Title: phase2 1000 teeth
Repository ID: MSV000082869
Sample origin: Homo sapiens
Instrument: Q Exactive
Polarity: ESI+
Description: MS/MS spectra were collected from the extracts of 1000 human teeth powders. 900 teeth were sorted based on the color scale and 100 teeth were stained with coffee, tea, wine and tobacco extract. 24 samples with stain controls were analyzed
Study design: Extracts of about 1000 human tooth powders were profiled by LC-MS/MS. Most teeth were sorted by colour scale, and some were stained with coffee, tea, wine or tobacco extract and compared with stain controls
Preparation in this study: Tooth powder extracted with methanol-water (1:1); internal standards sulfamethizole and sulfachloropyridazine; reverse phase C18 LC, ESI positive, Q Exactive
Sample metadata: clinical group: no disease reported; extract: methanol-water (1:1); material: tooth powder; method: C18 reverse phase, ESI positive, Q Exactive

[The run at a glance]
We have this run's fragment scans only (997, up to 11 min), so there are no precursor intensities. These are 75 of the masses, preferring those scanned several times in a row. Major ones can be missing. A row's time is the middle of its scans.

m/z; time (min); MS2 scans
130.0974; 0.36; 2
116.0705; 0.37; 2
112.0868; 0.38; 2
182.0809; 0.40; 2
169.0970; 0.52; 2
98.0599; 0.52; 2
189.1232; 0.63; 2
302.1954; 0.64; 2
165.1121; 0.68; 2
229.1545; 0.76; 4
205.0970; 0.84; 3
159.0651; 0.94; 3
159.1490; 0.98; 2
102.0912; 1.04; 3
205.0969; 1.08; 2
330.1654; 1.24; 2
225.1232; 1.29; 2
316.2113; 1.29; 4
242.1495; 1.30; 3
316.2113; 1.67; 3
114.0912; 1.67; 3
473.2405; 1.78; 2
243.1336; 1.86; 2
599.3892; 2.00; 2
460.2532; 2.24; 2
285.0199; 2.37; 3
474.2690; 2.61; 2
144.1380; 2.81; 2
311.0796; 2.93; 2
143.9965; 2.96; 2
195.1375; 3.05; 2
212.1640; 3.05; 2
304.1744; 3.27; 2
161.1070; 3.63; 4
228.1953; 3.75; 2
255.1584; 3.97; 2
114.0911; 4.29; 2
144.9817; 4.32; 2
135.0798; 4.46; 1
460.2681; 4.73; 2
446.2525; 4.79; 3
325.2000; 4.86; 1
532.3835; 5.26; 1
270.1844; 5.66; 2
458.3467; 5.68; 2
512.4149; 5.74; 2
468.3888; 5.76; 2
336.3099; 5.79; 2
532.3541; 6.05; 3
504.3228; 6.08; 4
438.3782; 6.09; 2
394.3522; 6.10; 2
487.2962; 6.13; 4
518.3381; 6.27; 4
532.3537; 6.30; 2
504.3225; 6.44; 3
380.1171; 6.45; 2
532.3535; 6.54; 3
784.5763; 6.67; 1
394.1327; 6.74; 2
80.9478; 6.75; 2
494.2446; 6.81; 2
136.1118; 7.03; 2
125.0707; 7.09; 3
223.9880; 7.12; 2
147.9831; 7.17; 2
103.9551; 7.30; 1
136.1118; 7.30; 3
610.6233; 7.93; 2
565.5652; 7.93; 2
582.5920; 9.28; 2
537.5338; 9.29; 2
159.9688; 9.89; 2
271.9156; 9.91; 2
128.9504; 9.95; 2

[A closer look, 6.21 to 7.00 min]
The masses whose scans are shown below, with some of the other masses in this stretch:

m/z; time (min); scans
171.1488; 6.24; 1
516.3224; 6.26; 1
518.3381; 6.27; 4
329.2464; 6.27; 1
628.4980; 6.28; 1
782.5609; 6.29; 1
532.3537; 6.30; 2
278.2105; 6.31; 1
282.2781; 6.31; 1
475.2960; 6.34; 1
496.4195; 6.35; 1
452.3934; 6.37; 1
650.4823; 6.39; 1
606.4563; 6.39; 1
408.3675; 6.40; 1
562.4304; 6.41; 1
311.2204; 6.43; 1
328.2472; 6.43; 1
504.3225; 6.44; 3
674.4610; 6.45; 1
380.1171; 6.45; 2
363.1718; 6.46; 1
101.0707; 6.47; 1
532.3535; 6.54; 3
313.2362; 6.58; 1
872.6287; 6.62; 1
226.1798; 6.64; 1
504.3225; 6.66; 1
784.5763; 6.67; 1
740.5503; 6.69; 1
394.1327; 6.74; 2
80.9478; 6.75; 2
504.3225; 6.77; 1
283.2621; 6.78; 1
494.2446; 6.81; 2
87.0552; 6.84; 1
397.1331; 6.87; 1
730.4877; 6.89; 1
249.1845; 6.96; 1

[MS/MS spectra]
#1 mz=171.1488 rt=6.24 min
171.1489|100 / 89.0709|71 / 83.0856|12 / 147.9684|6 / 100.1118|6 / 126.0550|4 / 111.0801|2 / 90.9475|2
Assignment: Likely formula C9H18N2O ([M+H]+, ion C9H19N2O+).
Fragment ions: m/z 171.1489 C9H19N2O+ (precursor) | m/z 100.1118 C6H14N+ loss of C3H5NO | m/z 89.0709 C3H9N2O+ loss of C6H10 | m/z 83.0856 C6H11+ loss of C3H8N2O
Structure candidates for C9H18N2O [M+H]+, most likely first: 23% 1-Cyclohexyl-3-ethylurea, CCNC(=O)NC1CCCCC1 | 7% 2-amino-N-cyclohexylpropanamide, CC(N)C(=O)NC1CCCCC1 | 70% not listed

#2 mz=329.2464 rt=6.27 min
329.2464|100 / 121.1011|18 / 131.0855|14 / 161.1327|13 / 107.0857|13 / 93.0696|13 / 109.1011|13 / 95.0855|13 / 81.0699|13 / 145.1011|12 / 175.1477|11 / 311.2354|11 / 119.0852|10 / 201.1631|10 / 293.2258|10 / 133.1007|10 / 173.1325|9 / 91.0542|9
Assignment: The ion is C22H33O2+.
Fragment ions: m/z 329.2464 C22H33O2+ (precursor) | m/z 311.2354 C22H31O+ loss of H2O | m/z 293.2258 C22H29+ loss of 2 H2O | m/z 201.1631 C15H21+ | m/z 175.1477 C13H19+ | m/z 173.1325 C13H17+ | m/z 161.1327 C12H17+ | m/z 145.1011 C11H13+ | m/z 133.1007 C10H13+ | m/z 131.0855 C10H11+ | m/z 121.1011 C9H13+ | m/z 119.0852 C9H11+ | m/z 109.1011 C8H13+ | m/z 107.0857 C8H11+ | m/z 95.0855 C7H11+ | m/z 93.0696 C7H9+ | m/z 91.0542 C7H7+ | m/z 81.0699 C6H9+

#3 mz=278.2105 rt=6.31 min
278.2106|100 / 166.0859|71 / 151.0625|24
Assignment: C17H27NO2, seen as [M+H]+; assigned to 2-Ethylhexyl 4-(dimethylamino)benzoate, CCCCC(CC)COC(=O)c1ccc(N(C)C)cc1. Likely class: Benzene and substituted derivatives.
Fragment ions: m/z 278.2106 C17H28NO2+ (precursor) | m/z 166.0859 C9H12NO2+ (*OC(=O)c1ccc(N(C)C)cc1) | m/z 151.0625 C8H9NO2+•
Structure candidates for C17H27NO2 [M+H]+, most likely first: 93% 2-Ethylhexyl 4-(dimethylamino)benzoate, CCCCC(CC)COC(=O)c1ccc(N(C)C)cc1 | 7% not listed

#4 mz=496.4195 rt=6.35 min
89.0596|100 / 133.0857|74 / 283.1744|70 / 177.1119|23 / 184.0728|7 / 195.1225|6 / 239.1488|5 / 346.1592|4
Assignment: Likely formula C26H54O7 ([M+NH4]+, ion C26H58NO7+). Likely class: Organooxygen compounds.
Fragment ions: m/z 283.1744 C12H27O7+ | m/z 239.1488 C10H23O6+ | m/z 195.1225 C8H19O5+

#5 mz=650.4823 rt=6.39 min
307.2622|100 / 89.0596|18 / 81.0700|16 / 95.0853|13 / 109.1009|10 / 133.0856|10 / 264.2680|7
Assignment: Likely formula C34H64O10 ([M+NH4]+, ion C34H68NO10+). Likely class: Fatty Acyls.
Fragment ions: m/z 307.2622 C20H35O2+ | m/z 264.2680 C18H34N+ | m/z 109.1009 C8H13+ | m/z 95.0853 C7H11+ | m/z 81.0700 C6H9+
Structure candidates for C34H64O10 [M+NH4]+, most likely first: 19% CCCCCC=CCC=CCCCCCCCC(=O)OCCOCCOCCOCCOCCOCCOCCOCCO (in silico) | 81% not listed

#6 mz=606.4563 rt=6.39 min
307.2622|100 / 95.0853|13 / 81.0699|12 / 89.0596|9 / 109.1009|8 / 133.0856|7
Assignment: Likely formula C32H60O9 ([M+NH4]+, ion C32H64NO9+). Likely class: Fatty Acyls.
Fragment ions: m/z 307.2622 C20H35O2+ | m/z 109.1009 C8H13+ | m/z 95.0853 C7H11+ | m/z 81.0699 C6H9+
Structure candidates for C32H60O9 [M+NH4]+, most likely first: 18% CCCCCC=CCC=CCCCCCCCC(=O)OCCOCCOCCOCCOCCOCCOCCO (in silico) | 82% not listed

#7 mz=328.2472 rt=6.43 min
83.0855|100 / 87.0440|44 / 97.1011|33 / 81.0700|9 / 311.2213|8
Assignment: The ion is C18H34NO4+.
Fragment ions: m/z 311.2213 C18H31O4+ loss of NH3 | m/z 97.1011 C7H13+ | m/z 87.0440 C4H7O2+ | m/z 83.0855 C6H11+ | m/z 81.0700 C6H9+

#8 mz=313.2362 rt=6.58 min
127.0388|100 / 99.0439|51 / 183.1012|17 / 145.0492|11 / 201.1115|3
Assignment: Likely formula C18H32O4 ([M+H]+, ion C18H33O4+). Likely class: Fatty Acyls.
Fragment ions: m/z 183.1012 C10H15O3+ | m/z 145.0492 C6H9O4+ | m/z 127.0388 C6H7O3+ | m/z 99.0439 C5H7O2+

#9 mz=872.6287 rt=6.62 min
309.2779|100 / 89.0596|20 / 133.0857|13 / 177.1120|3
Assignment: Likely formula C44H86O15 ([M+NH4]+, ion C44H90NO15+).
Fragment ions: m/z 309.2779 C20H37O2+ | m/z 133.0857 C6H13O3+ | m/z 89.0596 C4H9O2+
Structure candidates for C44H86O15 [M+NH4]+, most likely first: 20% CCCCCCCCC=CCCCCCCCC(=O)OCCOCCOCCOCCOCCOCCOCCOCCOCCOCCOCCOCCOCCO (in silico) | 80% not listed

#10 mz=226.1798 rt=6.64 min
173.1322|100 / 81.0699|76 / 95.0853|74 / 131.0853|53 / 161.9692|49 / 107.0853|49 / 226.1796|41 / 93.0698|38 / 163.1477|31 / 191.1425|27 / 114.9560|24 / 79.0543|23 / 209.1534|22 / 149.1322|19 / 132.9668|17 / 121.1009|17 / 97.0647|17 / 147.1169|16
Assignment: The ion is C13H24NO2+.
Fragment ions: m/z 226.1796 C13H24NO2+ (precursor) | m/z 209.1534 C13H21O2+ loss of NH3 | m/z 191.1425 C13H19O+ loss of H2O + NH3 | m/z 173.1322 C13H17+ loss of 2 H2O + NH3 | m/z 163.1477 C12H19+ loss of CH5NO2 | m/z 149.1322 C11H17+ loss of C2H7NO2 | m/z 147.1169 C11H15+ | m/z 131.0853 C10H11+ | m/z 121.1009 C9H13+ | m/z 107.0853 C8H11+ | m/z 97.0647 C6H9O+ | m/z 95.0853 C7H11+ | m/z 93.0698 C7H9+ | m/z 81.0699 C6H9+ | m/z 79.0543 C6H7+

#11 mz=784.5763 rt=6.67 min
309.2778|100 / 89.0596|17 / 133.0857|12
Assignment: Likely formula C40H78O13 ([M+NH4]+, ion C40H82NO13+).
Fragment ions: m/z 309.2778 C20H37O2+ | m/z 133.0857 C6H13O3+ | m/z 89.0596 C4H9O2+
Structure candidates for C40H78O13 [M+NH4]+, most likely first: 20% CCCCCCCCC=CCCCCCCCC(=O)OCCOCCOCCOCCOCCOCCOCCOCCOCCOCCOCCO (in silico) | 80% not listed

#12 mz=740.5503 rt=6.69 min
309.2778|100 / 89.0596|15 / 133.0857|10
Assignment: Likely formula C38H74O12 ([M+NH4]+, ion C38H78NO12+). Likely class: Fatty Acyls.
Fragment ions: m/z 309.2778 C20H37O2+ | m/z 133.0857 C6H13O3+ | m/z 89.0596 C4H9O2+
Structure candidates for C38H74O12 [M+NH4]+, most likely first: 22% CCCCCCCCC=CCCCCCCCC(=O)OCCOCCOCCOCCOCCOCCOCCOCCOCCOCCO (in silico) | 78% not listed

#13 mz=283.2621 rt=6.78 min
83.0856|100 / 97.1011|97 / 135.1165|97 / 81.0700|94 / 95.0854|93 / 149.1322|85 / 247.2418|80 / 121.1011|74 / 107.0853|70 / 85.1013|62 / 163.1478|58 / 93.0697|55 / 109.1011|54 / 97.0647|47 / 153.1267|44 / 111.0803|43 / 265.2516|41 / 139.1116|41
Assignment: The ion is C18H35O2+.
Fragment ions: m/z 265.2516 C18H33O+ loss of H2O | m/z 247.2418 C18H31+ loss of 2 H2O | m/z 153.1267 C10H17O+ | m/z 149.1322 C11H17+ | m/z 139.1116 C9H15O+ | m/z 135.1165 C10H15+ | m/z 121.1011 C9H13+ | m/z 111.0803 C7H11O+ | m/z 109.1011 C8H13+ | m/z 107.0853 C8H11+ | m/z 97.1011 C7H13+ | m/z 97.0647 C6H9O+ | m/z 95.0854 C7H11+ | m/z 93.0697 C7H9+ | m/z 85.1013 C6H13+ | m/z 83.0856 C6H11+ | m/z 81.0700 C6H9+

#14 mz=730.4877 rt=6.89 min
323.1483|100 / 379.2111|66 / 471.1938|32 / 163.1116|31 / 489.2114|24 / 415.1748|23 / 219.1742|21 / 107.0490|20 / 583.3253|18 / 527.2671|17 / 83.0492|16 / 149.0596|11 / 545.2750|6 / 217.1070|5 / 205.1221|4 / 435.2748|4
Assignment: Likely formula C42H64O9 ([M+NH4]+, ion C42H68NO9+). Likely class: Benzene and substituted derivatives.
Fragment ions: m/z 545.2750 C30H41O9+ | m/z 489.2114 C26H33O9+ | m/z 415.1748 C23H27O7+ | m/z 379.2111 C21H31O6+ | m/z 323.1483 C17H23O6+ | m/z 219.1742 C15H23O+ | m/z 217.1070 C10H17O5+ | m/z 163.1116 C11H15O+ | m/z 149.0596 C9H9O2+ | m/z 107.0490 C7H7O+ | m/z 83.0492 C5H7O+
Structure candidates for C42H64O9 [M+NH4]+, most likely first: 12% CCC(=O)OCC(CO)(COC(=O)CCc1cc(C(C)(C)C)c(O)c(C(C)(C)C)c1)COC(=O)CCc1cc(C(C)(C)C)c(O)c(C(C)(C)C)c1 (in silico) | 8% CC(C)(C)c1cc(CCC(=O)OCC(CO)(COCC2CO2)COC(=O)CCc2cc(C(C)(C)C)c(O)c(C(C)(C)C)c2)cc(C(C)(C)C)c1O (in silico) | 80% not listed

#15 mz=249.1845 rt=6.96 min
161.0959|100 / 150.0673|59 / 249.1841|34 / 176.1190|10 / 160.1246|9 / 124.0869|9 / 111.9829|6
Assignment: Likely formula C16H24O2 ([M+H]+, ion C16H25O2+).
Fragment ions: m/z 249.1841 C16H25O2+ (precursor) | m/z 176.1190 C12H16O+• | m/z 161.0959 C11H13O+ loss of C5H12O | m/z 150.0673 C9H10O2+•

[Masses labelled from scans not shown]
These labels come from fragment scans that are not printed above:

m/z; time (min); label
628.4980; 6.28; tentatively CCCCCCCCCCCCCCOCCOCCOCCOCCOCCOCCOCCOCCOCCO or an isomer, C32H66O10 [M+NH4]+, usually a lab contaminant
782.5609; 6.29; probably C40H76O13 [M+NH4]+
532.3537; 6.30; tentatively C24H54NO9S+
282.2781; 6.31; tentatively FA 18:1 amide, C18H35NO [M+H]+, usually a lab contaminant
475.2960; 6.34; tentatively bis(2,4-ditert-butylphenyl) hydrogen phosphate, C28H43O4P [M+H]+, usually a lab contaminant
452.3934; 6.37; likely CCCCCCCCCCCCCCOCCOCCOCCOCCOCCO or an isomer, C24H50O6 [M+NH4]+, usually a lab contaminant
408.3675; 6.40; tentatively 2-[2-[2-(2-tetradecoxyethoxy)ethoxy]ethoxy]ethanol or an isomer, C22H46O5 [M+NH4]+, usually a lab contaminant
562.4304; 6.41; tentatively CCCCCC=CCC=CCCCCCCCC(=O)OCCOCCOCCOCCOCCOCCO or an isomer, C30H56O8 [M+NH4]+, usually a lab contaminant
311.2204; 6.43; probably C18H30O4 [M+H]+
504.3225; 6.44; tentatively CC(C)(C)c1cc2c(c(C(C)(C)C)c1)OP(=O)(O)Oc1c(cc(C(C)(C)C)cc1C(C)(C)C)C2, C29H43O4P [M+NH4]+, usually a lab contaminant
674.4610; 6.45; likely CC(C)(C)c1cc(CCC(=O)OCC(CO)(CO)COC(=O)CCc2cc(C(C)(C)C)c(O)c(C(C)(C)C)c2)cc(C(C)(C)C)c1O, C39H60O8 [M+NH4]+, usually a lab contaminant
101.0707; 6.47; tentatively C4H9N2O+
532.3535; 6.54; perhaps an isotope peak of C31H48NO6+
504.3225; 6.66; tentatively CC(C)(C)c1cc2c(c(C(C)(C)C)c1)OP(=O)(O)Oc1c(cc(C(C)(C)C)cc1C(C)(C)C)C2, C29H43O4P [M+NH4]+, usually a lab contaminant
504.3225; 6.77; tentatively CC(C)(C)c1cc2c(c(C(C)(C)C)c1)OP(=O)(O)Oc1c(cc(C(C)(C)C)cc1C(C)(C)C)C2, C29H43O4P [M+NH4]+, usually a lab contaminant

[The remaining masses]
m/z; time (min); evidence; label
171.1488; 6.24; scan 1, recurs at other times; probably C9H18N2O [M+H]+ (perhaps background, or a peak's tail)
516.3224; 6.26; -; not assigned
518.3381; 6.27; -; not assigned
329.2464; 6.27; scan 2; C22H33O2+
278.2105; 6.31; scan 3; 2-Ethylhexyl 4-(dimethylamino)benzoate, C17H27NO2 [M+H]+
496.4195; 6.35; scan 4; probably C26H54O7 [M+NH4]+
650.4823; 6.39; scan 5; probably C34H64O10 [M+NH4]+
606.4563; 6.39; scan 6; probably C32H60O9 [M+NH4]+
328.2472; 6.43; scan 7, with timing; probably [M+NH4]+ of the molecule that gives 311.2204 (C18H30O4)
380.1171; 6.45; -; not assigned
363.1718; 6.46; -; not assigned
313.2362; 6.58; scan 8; probably C18H32O4 [M+H]+
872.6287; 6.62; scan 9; probably C44H86O15 [M+NH4]+
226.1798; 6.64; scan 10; C13H24NO2+
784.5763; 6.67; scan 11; probably C40H78O13 [M+NH4]+
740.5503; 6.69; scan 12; probably C38H74O12 [M+NH4]+
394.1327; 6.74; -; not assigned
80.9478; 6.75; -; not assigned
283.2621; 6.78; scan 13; C18H35O2+
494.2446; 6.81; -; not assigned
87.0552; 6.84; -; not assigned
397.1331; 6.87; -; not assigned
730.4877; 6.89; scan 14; probably C42H64O9 [M+NH4]+
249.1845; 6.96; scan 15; probably C16H24O2 [M+H]+

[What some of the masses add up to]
- At 6.43 min, 2 masses probably come from one molecule, C18H30O4: 311.2204 [M+H]+ and 328.2472 [M+NH4]+.